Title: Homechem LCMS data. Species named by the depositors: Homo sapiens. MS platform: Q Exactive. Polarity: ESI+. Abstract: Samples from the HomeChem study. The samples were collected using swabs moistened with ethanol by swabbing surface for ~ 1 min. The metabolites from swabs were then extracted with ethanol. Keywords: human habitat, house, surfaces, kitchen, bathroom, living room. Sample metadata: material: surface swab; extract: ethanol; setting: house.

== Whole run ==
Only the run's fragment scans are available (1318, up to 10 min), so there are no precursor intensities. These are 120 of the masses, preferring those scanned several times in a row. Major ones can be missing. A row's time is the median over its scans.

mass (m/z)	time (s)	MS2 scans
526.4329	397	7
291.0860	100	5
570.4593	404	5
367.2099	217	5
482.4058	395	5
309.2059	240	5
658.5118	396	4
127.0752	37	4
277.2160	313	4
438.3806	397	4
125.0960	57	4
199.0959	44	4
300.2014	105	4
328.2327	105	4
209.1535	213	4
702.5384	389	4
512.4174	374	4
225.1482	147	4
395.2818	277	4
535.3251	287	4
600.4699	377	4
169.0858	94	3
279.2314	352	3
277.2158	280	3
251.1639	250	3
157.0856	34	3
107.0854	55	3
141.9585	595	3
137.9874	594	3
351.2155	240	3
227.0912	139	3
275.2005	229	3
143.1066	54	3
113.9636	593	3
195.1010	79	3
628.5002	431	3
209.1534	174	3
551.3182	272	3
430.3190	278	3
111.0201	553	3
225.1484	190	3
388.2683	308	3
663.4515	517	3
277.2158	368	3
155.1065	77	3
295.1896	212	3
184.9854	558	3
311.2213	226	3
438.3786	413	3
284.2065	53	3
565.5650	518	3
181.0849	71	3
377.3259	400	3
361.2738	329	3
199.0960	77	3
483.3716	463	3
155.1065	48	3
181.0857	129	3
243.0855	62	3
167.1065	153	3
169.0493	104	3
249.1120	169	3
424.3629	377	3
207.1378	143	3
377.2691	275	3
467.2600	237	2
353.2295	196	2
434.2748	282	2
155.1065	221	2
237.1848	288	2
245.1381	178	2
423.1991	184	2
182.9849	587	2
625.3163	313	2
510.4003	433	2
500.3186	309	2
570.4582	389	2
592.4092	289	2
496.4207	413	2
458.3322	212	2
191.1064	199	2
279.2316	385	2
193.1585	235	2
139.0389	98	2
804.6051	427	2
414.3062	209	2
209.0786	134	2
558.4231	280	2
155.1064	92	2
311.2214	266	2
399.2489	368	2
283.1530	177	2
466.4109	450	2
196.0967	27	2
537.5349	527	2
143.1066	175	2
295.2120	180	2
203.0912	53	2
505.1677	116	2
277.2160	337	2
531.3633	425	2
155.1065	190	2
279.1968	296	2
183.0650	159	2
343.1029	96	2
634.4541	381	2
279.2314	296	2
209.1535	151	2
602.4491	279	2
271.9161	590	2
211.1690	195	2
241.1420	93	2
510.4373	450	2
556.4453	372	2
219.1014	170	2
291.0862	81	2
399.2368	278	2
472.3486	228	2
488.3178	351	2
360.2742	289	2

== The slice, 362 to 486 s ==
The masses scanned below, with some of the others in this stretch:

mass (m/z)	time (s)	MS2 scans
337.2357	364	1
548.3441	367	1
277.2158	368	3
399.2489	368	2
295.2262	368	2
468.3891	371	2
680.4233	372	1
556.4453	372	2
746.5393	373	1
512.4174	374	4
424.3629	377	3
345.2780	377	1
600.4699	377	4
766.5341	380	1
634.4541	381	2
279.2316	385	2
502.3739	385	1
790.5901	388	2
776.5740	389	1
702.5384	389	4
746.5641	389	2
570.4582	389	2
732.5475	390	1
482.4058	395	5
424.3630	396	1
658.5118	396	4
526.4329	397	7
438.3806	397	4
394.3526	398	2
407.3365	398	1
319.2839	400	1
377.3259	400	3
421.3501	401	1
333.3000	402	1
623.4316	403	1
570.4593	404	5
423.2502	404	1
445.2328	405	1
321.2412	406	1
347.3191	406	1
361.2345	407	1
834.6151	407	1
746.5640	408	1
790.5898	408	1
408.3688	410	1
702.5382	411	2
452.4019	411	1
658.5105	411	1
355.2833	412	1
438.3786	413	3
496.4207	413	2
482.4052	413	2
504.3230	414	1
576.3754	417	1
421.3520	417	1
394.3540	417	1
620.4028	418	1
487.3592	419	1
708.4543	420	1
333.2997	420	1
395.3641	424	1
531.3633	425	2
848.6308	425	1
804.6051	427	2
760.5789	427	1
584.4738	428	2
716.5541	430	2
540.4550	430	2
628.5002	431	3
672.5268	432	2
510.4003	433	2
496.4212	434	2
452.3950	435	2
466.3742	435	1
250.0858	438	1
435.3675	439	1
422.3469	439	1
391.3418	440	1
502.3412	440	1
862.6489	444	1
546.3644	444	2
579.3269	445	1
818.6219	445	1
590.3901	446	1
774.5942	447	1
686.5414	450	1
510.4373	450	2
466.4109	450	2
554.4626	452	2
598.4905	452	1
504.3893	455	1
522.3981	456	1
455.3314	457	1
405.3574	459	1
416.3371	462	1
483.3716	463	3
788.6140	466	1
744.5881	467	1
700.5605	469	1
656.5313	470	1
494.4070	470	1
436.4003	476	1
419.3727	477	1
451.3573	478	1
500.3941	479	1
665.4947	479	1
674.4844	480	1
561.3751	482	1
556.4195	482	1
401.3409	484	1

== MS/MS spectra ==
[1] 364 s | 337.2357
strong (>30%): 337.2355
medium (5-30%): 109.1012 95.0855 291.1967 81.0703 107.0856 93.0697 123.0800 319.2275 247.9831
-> The ion is C20H33O4+. A better scan would help confirm this. Estimated probability 0.94.
Peaks:
  81.0703: C6H9+
  93.0697: C7H9+
  95.0855: C7H11+
  107.0856: C8H11+
  109.1012: C8H13+
  123.0800: C8H11O+
  319.2275: C20H31O3+ loss of H2O
  337.2355: precursor

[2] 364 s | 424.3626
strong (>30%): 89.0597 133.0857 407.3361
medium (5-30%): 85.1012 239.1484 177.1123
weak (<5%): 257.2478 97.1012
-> [M+NH4]+ of C22H46O6; probably Laureth-5, CCCCCCCCCCCCOCCOCCOCCOCCOCCO or a near isomer. Estimated probability 0.82. Likely class: Organooxygen compounds.
Peaks:
  85.1012: C6H13+
  239.1484: C10H23O6+
  407.3361: C22H47O6+ loss of NH3

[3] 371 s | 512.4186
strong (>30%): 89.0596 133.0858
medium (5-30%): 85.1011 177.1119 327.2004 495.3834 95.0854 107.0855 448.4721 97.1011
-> By mass alone: 133.0858 C6H13O3+, 107.0855 C8H11+, 97.1011 C7H13+, 95.0854 C7H11+, 89.0596 C4H9O2+, 85.1011 C6H13+. Formula: undetermined. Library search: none.

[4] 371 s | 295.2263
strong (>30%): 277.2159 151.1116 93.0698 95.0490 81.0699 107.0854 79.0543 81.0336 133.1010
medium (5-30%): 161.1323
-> C18H31O3+; most likely C18H30O3 as [M+H]+. No structure assigned. Estimated probability 0.97. Likely class: Fatty Acyls.
Peaks:
  79.0543: C6H7+
  81.0336: C5H5O+
  81.0699: C6H9+
  93.0698: C7H9+
  95.0490: C6H7O+
  107.0854: C8H11+
  133.1010: C10H13+
  151.1116: C10H15O+
  161.1323: C12H17+
  277.2159: C18H29O2+ loss of H2O

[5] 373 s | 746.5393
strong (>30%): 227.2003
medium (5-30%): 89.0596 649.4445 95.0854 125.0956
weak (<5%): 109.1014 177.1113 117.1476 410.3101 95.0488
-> By mass alone: 125.0956 C8H13O+, 95.0854 C7H11+, 89.0596 C4H9O2+. Formula: undetermined. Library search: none.

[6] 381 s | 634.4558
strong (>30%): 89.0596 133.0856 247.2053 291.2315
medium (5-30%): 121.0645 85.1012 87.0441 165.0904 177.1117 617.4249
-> By mass alone: 133.0856 C6H13O3+, 121.0645 C8H9O+, 89.0596 C4H9O2+, 87.0441 C4H7O2+, 85.1012 C6H13+. Formula: undetermined. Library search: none.

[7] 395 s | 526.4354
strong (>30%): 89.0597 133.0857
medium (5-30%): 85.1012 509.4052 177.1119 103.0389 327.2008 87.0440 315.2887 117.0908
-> By mass alone: 133.0857 C6H13O3+, 117.0908 C6H13O2+, 103.0389 C4H7O3+, 89.0597 C4H9O2+, 87.0440 C4H7O2+, 85.1012 C6H13+. Formula: undetermined. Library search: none.

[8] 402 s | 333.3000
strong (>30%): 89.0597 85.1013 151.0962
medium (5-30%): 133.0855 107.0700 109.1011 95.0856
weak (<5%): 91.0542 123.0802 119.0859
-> [M+H]+ of C19H40O4; a weak lead is 2-[2-(2-tridecoxyethoxy)ethoxy]ethanol, CCCCCCCCCCCCCOCCOCCOCCO or something close to it. Estimated probability 0.61. Likely class: Organooxygen compounds.
Peaks:
  85.1013: C6H13+
  91.0542: C7H7+
  95.0856: C7H11+
  107.0700: C4H11O3+
  109.1011: C8H13+
  123.0802: C8H11O+
  151.0962: C6H15O4+

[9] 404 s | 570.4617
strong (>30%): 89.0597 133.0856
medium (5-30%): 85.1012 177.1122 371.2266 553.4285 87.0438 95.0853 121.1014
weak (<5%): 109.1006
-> By mass alone: 133.0856 C6H13O3+, 121.1014 C9H13+, 95.0853 C7H11+, 89.0597 C4H9O2+, 87.0438 C4H7O2+, 85.1012 C6H13+. Formula: undetermined. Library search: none.

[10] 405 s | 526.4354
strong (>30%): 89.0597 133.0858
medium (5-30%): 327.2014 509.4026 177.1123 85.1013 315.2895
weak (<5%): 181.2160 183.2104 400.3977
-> By mass alone: 133.0858 C6H13O3+, 89.0597 C4H9O2+, 85.1013 C6H13+. Formula: undetermined. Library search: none.

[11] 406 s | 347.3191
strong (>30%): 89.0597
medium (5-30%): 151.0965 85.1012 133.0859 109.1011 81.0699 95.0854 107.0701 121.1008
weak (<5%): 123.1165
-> By mass alone: 133.0859 C6H13O3+, 121.1008 C9H13+, 109.1011 C8H13+, 107.0701 C4H11O3+, 95.0854 C7H11+, 89.0597 C4H9O2+, 85.1012 C6H13+, 81.0699 C6H9+. Formula: undetermined. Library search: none.

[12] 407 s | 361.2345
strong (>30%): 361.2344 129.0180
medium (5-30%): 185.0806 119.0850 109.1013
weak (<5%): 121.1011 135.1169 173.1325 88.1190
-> Ion formula probably C20H34NaO4+. A better scan would help confirm this. Estimated probability 0.69.
Peaks:
  109.1013: C8H13+
  119.0850: C9H11+
  121.1011: C9H13+
  129.0180: C5H5O4+
  135.1169: C10H15+
  173.1325: C13H17+
  185.0806: C9H13O4+
  361.2344: precursor

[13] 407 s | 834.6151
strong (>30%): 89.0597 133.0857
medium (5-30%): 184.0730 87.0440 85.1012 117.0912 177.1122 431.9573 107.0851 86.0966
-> [M+NH4]+ of C41H84O15; a weak lead is CCCCCCCCCCCCCOCCOCCOCCOCCOCCOCCOCCOCCOCCOCCOCCOCCOCCOCCO or something close to it. Estimated probability 0.50. Likely class: Organooxygen compounds.
Chance of each structure for C41H84O15 [M+NH4]+:
  CCCCCCCCCCCCCOCCOCCOCCOCCOCCOCCOCCOCCOCCOCCOCCOCCOCCOCCO: 0.37
  CC(C)CCCCCCCCCCOCCOCCOCCOCCOCCOCCOCCOCCOCCOCCOCCOCCOCCOCCO: 0.05
  something else: 0.58
Peaks:
  85.1012: C6H13+
  87.0440: C4H7O2+
  89.0597: C4H9O2+
  107.0851: C8H11+
  117.0912: C6H13O2+
  133.0857: C6H13O3+
  177.1122: C8H17O4+

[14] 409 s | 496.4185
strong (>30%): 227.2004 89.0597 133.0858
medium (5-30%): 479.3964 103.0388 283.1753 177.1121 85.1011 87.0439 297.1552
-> [M+NH4]+ of C26H54O7; a weak lead is 3,6,9,12,15,18-Hexaoxadotriacontan-1-ol, CCCCCCCCCCCCCCOCCOCCOCCOCCOCCOCCO or something close to it. Estimated probability 0.51. Likely class: Organooxygen compounds.
Chance of each structure for C26H54O7 [M+NH4]+:
  3,6,9,12,15,18-Hexaoxadotriacontan-1-ol, CCCCCCCCCCCCCCOCCOCCOCCOCCOCCOCCO: 0.41
  something else: 0.59
Peaks:
  85.1011: C6H13+
  87.0439: C4H7O2+
  103.0388: C4H7O3+
  227.2004: C14H27O2+
  283.1753: C12H27O7+

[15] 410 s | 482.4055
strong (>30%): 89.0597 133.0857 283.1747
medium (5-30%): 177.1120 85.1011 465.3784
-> C25H56NO7+; most likely C25H52O7 as [M+NH4]+. No structure assigned. Estimated probability 0.87. Likely class: Organooxygen compounds.
Chance of each structure for C25H52O7 [M+NH4]+:
  CCCCCCCCCCCCCOCCOCCOCCOCCOCCOCCO: 0.27
  CCCCCCCCCCCC(C)OCCOCCOCCOCCOCCOCCO (in silico): 0.08
  something else: 0.65
Peaks:
  85.1011: C6H13+
  283.1747: C12H27O7+
  465.3784: C25H53O7+ loss of NH3

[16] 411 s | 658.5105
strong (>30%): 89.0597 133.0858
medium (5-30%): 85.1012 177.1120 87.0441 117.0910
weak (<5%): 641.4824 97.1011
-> [M+NH4]+ of C33H68O11; a weak lead is C13-Alcohol-10-ethoxylate, CCCCCCCCCCCCCOCCOCCOCCOCCOCCOCCOCCOCCOCCOCCO or something close to it. Estimated probability 0.52. Likely class: Organooxygen compounds.
Chance of each structure for C33H68O11 [M+NH4]+:
  C13-Alcohol-10-ethoxylate, CCCCCCCCCCCCCOCCOCCOCCOCCOCCOCCOCCOCCOCCOCCO: 0.41
  CC(C)CCCCCCCCCCOCCOCCOCCOCCOCCOCCOCCOCCOCCOCCO: 0.05
  something else: 0.54
Peaks:
  85.1012: C6H13+
  87.0441: C4H7O2+
  89.0597: C4H9O2+
  117.0910: C6H13O2+
  133.0858: C6H13O3+
  177.1120: C8H17O4+

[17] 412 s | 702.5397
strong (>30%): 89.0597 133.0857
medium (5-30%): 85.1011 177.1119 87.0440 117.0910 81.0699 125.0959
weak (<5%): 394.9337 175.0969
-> C35H76NO12+; most likely C35H72O12 as [M+NH4]+. No structure assigned. Estimated probability 0.77.
Chance of each structure for C35H72O12 [M+NH4]+:
  CCCCCCCCCCCCCOCCOCCOCCOCCOCCOCCOCCOCCOCCOCCOCCO: 0.47
  CC(C)CCCCCCCCCCOCCOCCOCCOCCOCCOCCOCCOCCOCCOCCOCCO: 0.04
  something else: 0.49
Peaks:
  81.0699: C6H9+
  85.1011: C6H13+
  87.0440: C4H7O2+
  89.0597: C4H9O2+
  117.0910: C6H13O2+
  125.0959: C8H13O+
  133.0857: C6H13O3+
  175.0969: C8H15O4+
  177.1119: C8H17O4+

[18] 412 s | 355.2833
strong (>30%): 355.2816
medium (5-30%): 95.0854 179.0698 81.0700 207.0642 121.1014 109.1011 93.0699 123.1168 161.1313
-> By mass alone: 123.1168 C9H15+, 121.1014 C9H13+, 109.1011 C8H13+, 95.0854 C7H11+, 93.0699 C7H9+, 81.0700 C6H9+. Formula: undetermined. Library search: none.

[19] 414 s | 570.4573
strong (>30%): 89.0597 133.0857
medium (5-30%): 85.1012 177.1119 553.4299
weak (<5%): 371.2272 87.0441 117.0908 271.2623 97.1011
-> C29H64NO9+; most likely C29H60O9 as [M+NH4]+. No structure assigned. Estimated probability 0.98. Likely class: Organooxygen compounds.
Chance of each structure for C29H60O9 [M+NH4]+:
  CCCCCCCCCCCCCOCCOCCOCCOCCOCCOCCOCCOCCO: 0.24
  CCCCCCCCCCCCOCCOCCOCCOCCOCCOCCOCCOCCOC: 0.04
  CC(C)CCCCCCCCCCOCCOCCOCCOCCOCCOCCOCCOCCO: 0.03
  something else: 0.69
Peaks:
  85.1012: C6H13+
  87.0441: C4H7O2+
  89.0597: C4H9O2+
  117.0908: C6H13O2+
  133.0857: C6H13O3+
  177.1119: C8H17O4+
  271.2623: C17H35O2+
  371.2272: C16H35O9+
  553.4299: C29H61O9+ loss of NH3

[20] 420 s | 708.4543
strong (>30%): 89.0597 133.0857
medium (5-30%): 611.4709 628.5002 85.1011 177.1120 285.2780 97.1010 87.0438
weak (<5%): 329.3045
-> [M+NH4]+ of C32H66O13S; a weak lead is CCCCCCCCCCCCCCOCCOCCOCCOCCOCCOCCOCCOCCOCCOS(=O)(=O)O or something close to it. Estimated probability 0.59. Likely class: Organic sulfuric acids and derivatives.
Peaks:
  85.1011: C6H13+
  87.0438: C4H7O2+
  89.0597: C4H9O2+
  97.1010: C7H13+
  133.0857: C6H13O3+
  177.1120: C8H17O4+
  285.2780: C18H37O2+
  329.3045: C20H41O3+
  611.4709: C32H67O10+ loss of H3NO3S

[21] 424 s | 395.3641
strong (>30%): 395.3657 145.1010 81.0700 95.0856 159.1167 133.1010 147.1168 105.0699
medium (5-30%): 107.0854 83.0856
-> By mass alone: 159.1167 C12H15+, 147.1168 C11H15+, 145.1010 C11H13+, 133.1010 C10H13+, 107.0854 C8H11+, 105.0699 C8H9+, 95.0856 C7H11+, 83.0856 C6H11+, 81.0700 C6H9+. Candidate ion formulas, none certain: C24H47N2O2+ 0.34. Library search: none.

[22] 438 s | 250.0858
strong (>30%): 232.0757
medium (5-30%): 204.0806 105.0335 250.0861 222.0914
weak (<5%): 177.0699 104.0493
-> Tentatively 2-Cyano-3,3-diphenylacrylic acid, N#CC(C(=O)O)=C(c1ccccc1)c1ccccc1 (C16H11NO2, [M+H]+). Estimated probability 0.68.
Chance of each structure for C16H11NO2 [M+H]+:
  2-Cyano-3,3-diphenylacrylic acid, N#CC(C(=O)O)=C(c1ccccc1)c1ccccc1: 0.68
  something else: 0.32
Peaks:
  105.0335: C7H5O+
  204.0806: C15H10N+ loss of CH2O2
  222.0914: C15H12NO+ loss of CO
  232.0757: C16H10NO+ loss of H2O
  250.0861: precursor

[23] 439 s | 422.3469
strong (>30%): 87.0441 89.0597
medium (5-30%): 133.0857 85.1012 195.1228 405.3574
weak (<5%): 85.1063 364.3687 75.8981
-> C22H48NO6+; most likely C22H44O6 as [M+NH4]+. No structure assigned. Estimated probability 0.84.
Chance of each structure for C22H44O6 [M+NH4]+:
  2-[2-[2-(2-dodecoxyethoxy)ethoxy]ethoxy]ethyl acetate, CCCCCCCCCCCCOCCOCCOCCOCCOC(C)=O: 0.23
  methyl 3-[2-[2-(2-dodecoxyethoxy)ethoxy]ethoxy]propanoate, CCCCCCCCCCCCOCCOCCOCCOCCC(=O)OC: 0.14
  something else: 0.63
Peaks:
  85.1012: C6H13+
  87.0441: C4H7O2+
  195.1228: C8H19O5+

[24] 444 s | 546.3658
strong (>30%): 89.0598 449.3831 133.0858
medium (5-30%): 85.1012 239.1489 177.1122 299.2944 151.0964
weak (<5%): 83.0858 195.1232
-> C25H56NO9S+; most likely C25H52O9S as [M+NH4]+. No structure assigned. Estimated probability 0.92. Likely class: Organic sulfuric acids and derivatives.
Chance of each structure for C25H52O9S [M+NH4]+:
  CCCCCCCCCCCCCCCOCCOCCOCCOCCOCCOS(=O)(=O)O: 0.47
  something else: 0.53
Peaks:
  83.0858: C6H11+
  85.1012: C6H13+
  89.0598: C4H9O2+
  133.0858: C6H13O3+
  151.0964: C6H15O4+
  177.1122: C8H17O4+
  239.1489: C10H23O6+
  299.2944: C19H39O2+
  449.3831: C25H53O6+ loss of H3NO3S

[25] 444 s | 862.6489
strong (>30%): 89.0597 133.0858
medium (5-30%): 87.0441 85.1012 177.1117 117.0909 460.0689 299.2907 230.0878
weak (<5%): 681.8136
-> C43H92NO15+; most likely C43H88O15 as [M+NH4]+. No structure assigned. Estimated probability 0.93. Likely class: Organooxygen compounds.
Peaks:
  85.1012: C6H13+
  87.0441: C4H7O2+
  89.0597: C4H9O2+
  117.0909: C6H13O2+
  133.0858: C6H13O3+
  177.1117: C8H17O4+

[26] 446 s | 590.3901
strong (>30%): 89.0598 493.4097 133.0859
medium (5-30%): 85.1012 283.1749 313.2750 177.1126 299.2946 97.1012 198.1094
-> Ion formula probably C27H60NO10S+. Estimated probability 0.63.
Chance of each structure for C27H56O10S [M+NH4]+:
  CCCCCCCCCCCCCCCOCCOCCOCCOCCOCCOCCOS(=O)(=O)O: 0.49
  something else: 0.51
Peaks:
  85.1012: C6H13+
  89.0598: C4H9O2+
  97.1012: C7H13+
  133.0859: C6H13O3+
  177.1126: C8H17O4+
  283.1749: C12H27O7+
  299.2946: C19H39O2+
  313.2750: C22H35N+•
  493.4097: C27H57O7+ loss of H3NO3S

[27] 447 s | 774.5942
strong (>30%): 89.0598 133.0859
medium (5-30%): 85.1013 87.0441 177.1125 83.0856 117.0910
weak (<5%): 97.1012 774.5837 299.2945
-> C39H84NO13+; most likely C39H80O13 as [M+NH4]+. No structure assigned. Estimated probability 0.98. Likely class: Organooxygen compounds.
Chance of each structure for C39H80O13 [M+NH4]+:
  CCCCCCCCCCCCCCCOCCOCCOCCOCCOCCOCCOCCOCCOCCOCCOCCOCCO: 0.49
  something else: 0.51
Peaks:
  83.0856: C6H11+
  85.1013: C6H13+
  87.0441: C4H7O2+
  89.0598: C4H9O2+
  97.1012: C7H13+
  117.0910: C6H13O2+
  133.0859: C6H13O3+
  177.1125: C8H17O4+
  774.5837: precursor

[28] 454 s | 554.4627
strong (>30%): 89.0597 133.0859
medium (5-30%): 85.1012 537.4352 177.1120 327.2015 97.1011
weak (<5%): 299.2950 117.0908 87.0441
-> Level 3: related to the [M+NH4]+ ion of Polidocanol, CCCCCCCCCCCCOCCOCCOCCOCCOCCOCCOCCOCCOCCO, with -CH2O2 (-46.0055 Da). (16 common, 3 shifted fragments) Ion C29H64NO8+, neutral C29H60O8. Treat the relationship as a lead only.
Peaks:
  85.1012: C6H13+
  87.0441: C4H7O2+
  97.1011: C7H13+
  117.0908: C6H13O2+
  327.2015: C14H31O8+
  537.4352: C29H61O8+ loss of NH3

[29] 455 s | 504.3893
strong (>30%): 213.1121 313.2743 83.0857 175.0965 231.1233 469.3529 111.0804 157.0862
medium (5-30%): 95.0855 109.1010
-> C27H54NO7+; most likely C27H50O7 as [M+NH4]+. No structure assigned. Estimated probability 1.00. Likely class: Glycerolipids.
Peaks:
  83.0857: C6H11+
  95.0855: C7H11+
  109.1010: C8H13+
  111.0804: C7H11O+
  157.0862: C8H13O3+
  175.0965: C8H15O4+
  213.1121: C11H17O4+
  231.1233: C11H19O5+
  313.2743: C19H37O3+
  469.3529: C27H49O6+ loss of H2O + NH3

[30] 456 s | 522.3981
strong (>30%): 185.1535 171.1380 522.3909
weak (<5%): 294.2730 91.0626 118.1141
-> By mass alone: 171.1380 C10H19O2+. Candidate ion formulas, none certain: C27H56NO8+ 0.20. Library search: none.

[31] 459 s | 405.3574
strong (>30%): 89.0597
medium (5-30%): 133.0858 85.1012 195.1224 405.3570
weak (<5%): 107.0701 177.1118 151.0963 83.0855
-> [M+H]+ of C23H48O5; a weak lead is 2-[2-[2-(2-pentadecoxyethoxy)ethoxy]ethoxy]ethanol, CCCCCCCCCCCCCCCOCCOCCOCCOCCO or something close to it. Estimated probability 0.70. Likely class: Organooxygen compounds.
Peaks:
  85.1012: C6H13+
  107.0701: C4H11O3+
  195.1224: C8H19O5+
  405.3570: precursor

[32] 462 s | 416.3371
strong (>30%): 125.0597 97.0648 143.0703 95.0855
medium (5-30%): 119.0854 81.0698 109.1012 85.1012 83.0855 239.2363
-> The ion is C23H46NO5+. Estimated probability 1.00. Likely class: Fatty Acyls.
Peaks:
  81.0698: C6H9+
  83.0855: C6H11+
  85.1012: C6H13+
  95.0855: C7H11+
  97.0648: C6H9O+
  109.1012: C8H13+
  119.0854: C9H11+
  125.0597: C7H9O2+
  143.0703: C7H11O3+
  239.2363: C16H31O+

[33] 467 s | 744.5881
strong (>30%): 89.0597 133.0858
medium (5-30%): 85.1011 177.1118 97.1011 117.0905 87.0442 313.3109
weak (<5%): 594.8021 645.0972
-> By mass alone: 133.0858 C6H13O3+, 117.0905 C6H13O2+, 97.1011 C7H13+, 89.0597 C4H9O2+, 87.0442 C4H7O2+, 85.1011 C6H13+. Formula: undetermined. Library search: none.

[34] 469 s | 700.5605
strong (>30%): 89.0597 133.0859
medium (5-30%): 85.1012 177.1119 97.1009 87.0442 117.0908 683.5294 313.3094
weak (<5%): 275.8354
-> C36H78NO11+; most likely C36H74O11 as [M+NH4]+. No structure assigned. Estimated probability 0.95. Likely class: Organooxygen compounds.
Chance of each structure for C36H74O11 [M+NH4]+:
  CCCCCCCCCCCCCCCCOCCOCCOCCOCCOCCOCCOCCOCCOCCOCCO: 0.50
  something else: 0.50
Peaks:
  85.1012: C6H13+
  87.0442: C4H7O2+
  89.0597: C4H9O2+
  97.1009: C7H13+
  117.0908: C6H13O2+
  133.0859: C6H13O3+
  177.1119: C8H17O4+
  313.3094: C20H41O2+
  683.5294: C36H75O11+ loss of NH3

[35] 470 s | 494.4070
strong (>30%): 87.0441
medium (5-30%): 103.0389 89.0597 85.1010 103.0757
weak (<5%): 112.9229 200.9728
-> C26H56NO7+; most likely C26H52O7 as [M+NH4]+. No structure assigned. Estimated probability 0.96. Likely class: Carboxylic acids and derivatives.
Chance of each structure for C26H52O7 [M+NH4]+:
  CCCCCCCCCCCCCCOCCOCCOCCOCCOCCOC(C)=O (in silico): 0.16
  something else: 0.84
Peaks:
  85.1010: C6H13+
  87.0441: C4H7O2+
  103.0389: C4H7O3+
  103.0757: C5H11O2+

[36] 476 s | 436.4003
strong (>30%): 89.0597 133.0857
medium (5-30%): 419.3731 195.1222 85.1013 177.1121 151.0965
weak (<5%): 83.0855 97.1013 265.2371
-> [M+NH4]+ of C24H50O5; probably 2-[2-[2-(2-hexadecoxyethoxy)ethoxy]ethoxy]ethanol, CCCCCCCCCCCCCCCCOCCOCCOCCOCCO or a near isomer. Estimated probability 0.73. Likely class: Organooxygen compounds.
Peaks:
  83.0855: C6H11+
  85.1013: C6H13+
  151.0965: C6H15O4+
  195.1222: C8H19O5+
  419.3731: C24H51O5+ loss of NH3

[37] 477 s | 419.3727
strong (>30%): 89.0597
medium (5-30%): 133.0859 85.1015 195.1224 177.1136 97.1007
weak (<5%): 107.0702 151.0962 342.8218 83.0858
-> Elutes with scan 36, and the two masses fit one molecule, C24H50O5, as [M+NH4]+ there and [M+H]+ here. The ion is then C24H51O5+.
Peaks:
  85.1015: C6H13+
  97.1007: C7H13+
  107.0702: C4H11O3+
  151.0962: C6H15O4+
  195.1224: C8H19O5+

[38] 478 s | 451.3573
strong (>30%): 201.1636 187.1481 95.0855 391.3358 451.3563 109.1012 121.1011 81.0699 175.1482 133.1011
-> Level 2: methyl betulonate | C31H48O3 | [M+H-H2O]+ | C1CC2(C)C(CCC3C4(C)CCC(=O)C(C)(C)C4CCC32C)C2C(C(=C)C)CCC12C(=O)OC Regioisomers cannot be ruled out by MS2. Compound class: Lipids and lipid-like molecules / Prenol lipids.
Peaks:
  81.0699: C6H9+
  95.0855: C7H11+
  109.1012: C8H13+
  121.1011: C9H13+
  133.1011: C10H13+
  175.1482: C13H19+
  187.1481: C14H19+
  201.1636: C15H21+
  391.3358: C29H43+ loss of C2H4O2
  451.3563: precursor

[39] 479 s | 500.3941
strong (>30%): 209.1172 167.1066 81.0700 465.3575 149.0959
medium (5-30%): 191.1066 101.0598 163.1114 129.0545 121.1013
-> The ion is C28H54NO6+. Estimated probability 1.00.
Peaks:
  81.0700: C6H9+
  101.0598: C5H9O2+
  121.1013: C9H13+
  129.0545: C6H9O3+
  149.0959: C10H13O+
  163.1114: C11H15O+
  167.1066: C10H15O2+
  191.1066: C12H15O2+
  209.1172: C12H17O3+
  465.3575: C28H49O5+ loss of H2O + NH3

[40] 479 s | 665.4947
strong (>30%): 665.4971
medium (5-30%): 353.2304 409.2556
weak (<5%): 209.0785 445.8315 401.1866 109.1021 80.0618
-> Ion formula probably C37H70NaO8+. Estimated probability 0.77.
Peaks:
  209.0785: C9H14NaO4+
  353.2304: C18H34NaO5+
  409.2556: C21H38NaO6+
  665.4971: precursor

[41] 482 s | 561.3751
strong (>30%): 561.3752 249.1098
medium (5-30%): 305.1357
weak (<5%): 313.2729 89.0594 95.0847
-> Ion formula probably C31H54NaO7+. Estimated probability 0.69.
Peaks:
  249.1098: C12H18NaO4+
  305.1357: C15H22NaO5+
  313.2729: C19H37O3+
  561.3752: precursor

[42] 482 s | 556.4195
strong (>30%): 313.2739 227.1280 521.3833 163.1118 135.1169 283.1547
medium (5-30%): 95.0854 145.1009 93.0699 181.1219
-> C31H58NO7+; most likely C31H54O7 as [M+NH4]+. No structure assigned. Estimated probability 0.98. Likely class: Glycerolipids.
Peaks:
  93.0699: C7H9+
  95.0854: C7H11+
  135.1169: C10H15+
  145.1009: C11H13+
  163.1118: C11H15O+
  181.1219: C11H17O2+
  227.1280: C12H19O4+
  283.1547: C15H23O5+
  313.2739: C19H37O3+
  521.3833: C31H53O6+ loss of H2O + NH3

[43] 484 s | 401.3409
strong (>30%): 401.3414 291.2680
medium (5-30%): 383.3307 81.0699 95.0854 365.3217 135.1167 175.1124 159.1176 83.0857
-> The ion is C27H45O2+. Estimated probability 1.00.
Peaks:
  81.0699: C6H9+
  83.0857: C6H11+
  95.0854: C7H11+
  135.1167: C10H15+
  159.1176: C12H15+
  175.1124: C12H15O+
  291.2680: C20H35O+
  383.3307: C27H43O+ loss of H2O
  401.3414: precursor

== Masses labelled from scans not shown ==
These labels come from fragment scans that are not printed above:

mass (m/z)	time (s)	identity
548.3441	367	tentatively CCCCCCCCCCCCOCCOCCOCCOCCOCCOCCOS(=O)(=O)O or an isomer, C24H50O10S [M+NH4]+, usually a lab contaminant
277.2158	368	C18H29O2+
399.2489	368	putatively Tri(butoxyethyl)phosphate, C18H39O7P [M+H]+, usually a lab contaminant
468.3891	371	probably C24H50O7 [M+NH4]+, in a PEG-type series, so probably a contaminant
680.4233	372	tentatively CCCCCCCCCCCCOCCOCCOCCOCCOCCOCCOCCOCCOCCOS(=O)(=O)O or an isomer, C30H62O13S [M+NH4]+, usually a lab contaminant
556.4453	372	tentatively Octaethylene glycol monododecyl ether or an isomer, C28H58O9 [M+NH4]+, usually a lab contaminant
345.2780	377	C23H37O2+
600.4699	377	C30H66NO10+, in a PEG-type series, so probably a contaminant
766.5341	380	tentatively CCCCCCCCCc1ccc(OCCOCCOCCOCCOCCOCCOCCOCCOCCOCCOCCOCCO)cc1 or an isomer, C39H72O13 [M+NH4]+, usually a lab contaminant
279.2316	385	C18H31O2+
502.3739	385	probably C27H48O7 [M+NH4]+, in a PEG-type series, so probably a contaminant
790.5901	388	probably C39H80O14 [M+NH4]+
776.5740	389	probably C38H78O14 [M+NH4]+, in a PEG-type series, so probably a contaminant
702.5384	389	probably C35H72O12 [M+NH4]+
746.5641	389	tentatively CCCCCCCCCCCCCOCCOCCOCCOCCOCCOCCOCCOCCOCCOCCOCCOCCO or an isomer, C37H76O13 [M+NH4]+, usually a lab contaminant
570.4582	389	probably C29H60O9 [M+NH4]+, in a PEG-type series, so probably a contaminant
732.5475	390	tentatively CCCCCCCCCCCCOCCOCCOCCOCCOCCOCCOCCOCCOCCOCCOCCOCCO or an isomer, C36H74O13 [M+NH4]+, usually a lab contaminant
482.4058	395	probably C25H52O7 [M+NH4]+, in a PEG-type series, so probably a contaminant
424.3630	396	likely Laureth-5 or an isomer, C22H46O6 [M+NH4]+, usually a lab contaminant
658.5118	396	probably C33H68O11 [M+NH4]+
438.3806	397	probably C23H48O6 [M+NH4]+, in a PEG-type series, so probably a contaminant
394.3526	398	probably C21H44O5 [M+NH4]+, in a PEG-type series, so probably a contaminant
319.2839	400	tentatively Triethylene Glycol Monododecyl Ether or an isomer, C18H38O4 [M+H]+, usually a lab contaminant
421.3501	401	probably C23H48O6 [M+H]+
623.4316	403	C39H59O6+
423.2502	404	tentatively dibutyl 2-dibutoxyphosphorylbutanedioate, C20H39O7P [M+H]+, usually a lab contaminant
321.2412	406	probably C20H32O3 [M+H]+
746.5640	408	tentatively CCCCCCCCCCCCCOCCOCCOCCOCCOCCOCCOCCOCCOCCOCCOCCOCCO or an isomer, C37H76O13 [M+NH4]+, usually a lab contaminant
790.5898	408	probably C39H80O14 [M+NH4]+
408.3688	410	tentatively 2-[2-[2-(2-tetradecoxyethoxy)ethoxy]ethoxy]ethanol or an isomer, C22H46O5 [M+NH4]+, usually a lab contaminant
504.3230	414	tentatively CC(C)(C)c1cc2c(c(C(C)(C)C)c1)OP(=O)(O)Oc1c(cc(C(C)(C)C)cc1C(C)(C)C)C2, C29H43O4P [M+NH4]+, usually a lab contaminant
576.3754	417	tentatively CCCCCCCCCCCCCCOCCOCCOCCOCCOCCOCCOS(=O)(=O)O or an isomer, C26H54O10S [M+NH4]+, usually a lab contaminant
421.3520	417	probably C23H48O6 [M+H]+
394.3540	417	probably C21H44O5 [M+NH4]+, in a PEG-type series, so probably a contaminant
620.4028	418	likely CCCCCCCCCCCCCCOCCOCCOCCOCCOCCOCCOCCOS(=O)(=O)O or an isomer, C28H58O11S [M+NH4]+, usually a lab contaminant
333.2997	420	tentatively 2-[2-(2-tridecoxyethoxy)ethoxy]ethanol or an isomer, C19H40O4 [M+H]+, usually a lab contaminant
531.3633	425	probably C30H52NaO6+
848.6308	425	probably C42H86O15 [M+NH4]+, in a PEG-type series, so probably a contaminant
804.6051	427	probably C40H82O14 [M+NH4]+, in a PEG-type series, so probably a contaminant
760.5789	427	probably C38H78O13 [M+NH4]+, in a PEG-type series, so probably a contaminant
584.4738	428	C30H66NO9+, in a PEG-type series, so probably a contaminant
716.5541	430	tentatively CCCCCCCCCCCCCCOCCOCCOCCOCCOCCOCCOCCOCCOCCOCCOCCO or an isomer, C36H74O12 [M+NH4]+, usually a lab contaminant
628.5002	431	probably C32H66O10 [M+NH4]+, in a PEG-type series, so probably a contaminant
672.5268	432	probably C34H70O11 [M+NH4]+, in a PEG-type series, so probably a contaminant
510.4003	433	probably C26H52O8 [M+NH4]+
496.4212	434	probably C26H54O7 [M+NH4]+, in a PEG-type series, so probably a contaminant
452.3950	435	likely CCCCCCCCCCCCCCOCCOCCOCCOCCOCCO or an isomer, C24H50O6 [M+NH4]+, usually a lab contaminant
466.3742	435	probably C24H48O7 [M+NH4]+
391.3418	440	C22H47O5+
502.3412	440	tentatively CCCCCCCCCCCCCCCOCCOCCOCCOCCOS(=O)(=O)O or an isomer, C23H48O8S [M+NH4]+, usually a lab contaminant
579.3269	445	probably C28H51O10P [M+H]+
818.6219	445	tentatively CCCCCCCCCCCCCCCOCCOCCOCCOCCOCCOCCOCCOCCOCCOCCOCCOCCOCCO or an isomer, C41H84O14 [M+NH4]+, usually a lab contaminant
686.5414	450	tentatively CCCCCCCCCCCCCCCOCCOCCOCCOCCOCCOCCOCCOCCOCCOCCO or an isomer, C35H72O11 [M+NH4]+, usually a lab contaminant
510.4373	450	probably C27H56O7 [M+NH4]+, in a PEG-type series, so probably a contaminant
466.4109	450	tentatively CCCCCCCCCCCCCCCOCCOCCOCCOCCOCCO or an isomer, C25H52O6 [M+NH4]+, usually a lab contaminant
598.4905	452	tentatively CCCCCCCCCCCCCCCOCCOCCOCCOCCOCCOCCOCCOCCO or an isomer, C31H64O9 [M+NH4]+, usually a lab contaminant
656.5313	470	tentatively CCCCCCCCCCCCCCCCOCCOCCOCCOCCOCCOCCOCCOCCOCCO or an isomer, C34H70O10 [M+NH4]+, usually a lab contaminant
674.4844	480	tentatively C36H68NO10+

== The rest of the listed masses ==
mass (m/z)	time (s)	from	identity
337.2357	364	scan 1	probably C20H33O4+
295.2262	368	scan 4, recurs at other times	probably C18H30O3 [M+H]+ (perhaps background, or a peak's tail)
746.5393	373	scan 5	unknown
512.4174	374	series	likely an ethoxylated polymer, in a series 44.026 Da apart in neutral mass
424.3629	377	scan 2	likely Laureth-5 or an isomer, C22H46O6 [M+NH4]+, usually a lab contaminant
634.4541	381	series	likely an ethoxylated polymer, in a series 44.026 Da apart in neutral mass
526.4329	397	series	likely an ethoxylated polymer, in a series 44.026 Da apart in neutral mass
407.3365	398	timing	probably [M+H]+ of the molecule that gives 424.3630 (likely Laureth-5 or an isomer), usually a lab contaminant
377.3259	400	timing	probably [M+H]+ of the molecule that gives 394.3526 (C21H44O5), in a PEG-type series, so probably a contaminant
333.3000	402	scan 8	tentatively 2-[2-(2-tridecoxyethoxy)ethoxy]ethanol or an isomer, C19H40O4 [M+H]+, usually a lab contaminant
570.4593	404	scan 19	probably C29H60O9 [M+NH4]+, in a PEG-type series, so probably a contaminant
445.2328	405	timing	probably [M+Na]+ of the molecule that gives 423.2502 (tentatively dibutyl 2-dibutoxyphosphorylbutanedioate), usually a lab contaminant
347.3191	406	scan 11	unknown
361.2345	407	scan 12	tentatively C20H34NaO4+
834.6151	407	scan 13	tentatively CCCCCCCCCCCCCOCCOCCOCCOCCOCCOCCOCCOCCOCCOCCOCCOCCOCCOCCO or an isomer, C41H84O15 [M+NH4]+, usually a lab contaminant
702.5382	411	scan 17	probably C35H72O12 [M+NH4]+
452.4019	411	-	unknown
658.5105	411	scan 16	tentatively C13-Alcohol-10-ethoxylate or an isomer, C33H68O11 [M+NH4]+, usually a lab contaminant
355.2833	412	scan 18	unknown
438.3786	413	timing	probably [M+NH4]+ of the molecule that gives 421.3520 (C23H48O6)
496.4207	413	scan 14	tentatively 3,6,9,12,15,18-Hexaoxadotriacontan-1-ol or an isomer, C26H54O7 [M+NH4]+, usually a lab contaminant
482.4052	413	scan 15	probably C25H52O7 [M+NH4]+, in a PEG-type series, so probably a contaminant
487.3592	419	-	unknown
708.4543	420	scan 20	tentatively CCCCCCCCCCCCCCOCCOCCOCCOCCOCCOCCOCCOCCOCCOS(=O)(=O)O or an isomer, C32H66O13S [M+NH4]+, usually a lab contaminant
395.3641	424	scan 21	unknown
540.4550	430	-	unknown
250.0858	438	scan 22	tentatively 2-Cyano-3,3-diphenylacrylic acid, C16H11NO2 [M+H]+
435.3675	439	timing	probably [M+H]+ of the molecule that gives 452.3950 (likely CCCCCCCCCCCCCCOCCOCCOCCOCCOCCO or an isomer), usually a lab contaminant
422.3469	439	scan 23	probably C22H44O6 [M+NH4]+
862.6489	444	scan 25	probably C43H88O15 [M+NH4]+, in a PEG-type series, so probably a contaminant
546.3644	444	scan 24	probably C25H52O9S [M+NH4]+
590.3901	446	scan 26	tentatively C27H60NO10S+
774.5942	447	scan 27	probably C39H80O13 [M+NH4]+, in a PEG-type series, so probably a contaminant
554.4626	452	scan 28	probably C29H60O8 [M+NH4]+, in a PEG-type series, so probably a contaminant
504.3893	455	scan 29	probably C27H50O7 [M+NH4]+
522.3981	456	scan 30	unknown
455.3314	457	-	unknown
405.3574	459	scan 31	tentatively 2-[2-[2-(2-pentadecoxyethoxy)ethoxy]ethoxy]ethanol or an isomer, C23H48O5 [M+H]+, usually a lab contaminant
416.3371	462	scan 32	C23H46NO5+
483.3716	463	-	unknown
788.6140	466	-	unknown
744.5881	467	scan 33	unknown
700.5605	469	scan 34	probably C36H74O11 [M+NH4]+
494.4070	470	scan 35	probably C26H52O7 [M+NH4]+
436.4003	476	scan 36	likely 2-[2-[2-(2-hexadecoxyethoxy)ethoxy]ethoxy]ethanol or an isomer, C24H50O5 [M+NH4]+, usually a lab contaminant
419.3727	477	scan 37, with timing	probably [M+H]+ of the molecule that gives 436.4003 (C24H50O5), usually a lab contaminant
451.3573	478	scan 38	putatively methyl betulonate, C31H48O3 [M+H-H2O]+
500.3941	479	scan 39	C28H54NO6+
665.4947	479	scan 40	tentatively C37H70NaO8+
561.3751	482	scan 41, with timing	probably [M+Na]+ of the molecule that gives 556.4195 (C31H54O7)
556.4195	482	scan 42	probably C31H54O7 [M+NH4]+
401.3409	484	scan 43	C27H45O2+

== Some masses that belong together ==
- At 396 s, 2 masses probably come from one molecule, likely Laureth-5 or an isomer (C22H46O6), usually a lab contaminant: 424.3630 [M+NH4]+ and 407.3365 [M+H]+.
- At 398 s, 2 masses probably come from one molecule, C21H44O5, in a PEG-type series, so probably a contaminant: 394.3526 [M+NH4]+ and 377.3259 [M+H]+.
- At 404 s, 2 masses probably come from one molecule, tentatively dibutyl 2-dibutoxyphosphorylbutanedioate (C20H39O7P), usually a lab contaminant: 423.2502 [M+H]+ and 445.2328 [M+Na]+.
- At 417 s, 2 masses probably come from one molecule, C23H48O6: 421.3520 [M+H]+ and 438.3786 [M+NH4]+.
- At 435 s, 2 masses probably come from one molecule, likely CCCCCCCCCCCCCCOCCOCCOCCOCCOCCO or an isomer (C24H50O6), usually a lab contaminant: 452.3950 [M+NH4]+ and 435.3675 [M+H]+.
- At 476 s, 2 masses probably come from one molecule, likely 2-[2-[2-(2-hexadecoxyethoxy)ethoxy]ethoxy]ethanol or an isomer (C24H50O5), usually a lab contaminant: 436.4003 [M+NH4]+ and 419.3727 [M+H]+.
- At 482 s, 2 masses probably come from one molecule, C31H54O7: 556.4195 [M+NH4]+ and 561.3751 [M+Na]+.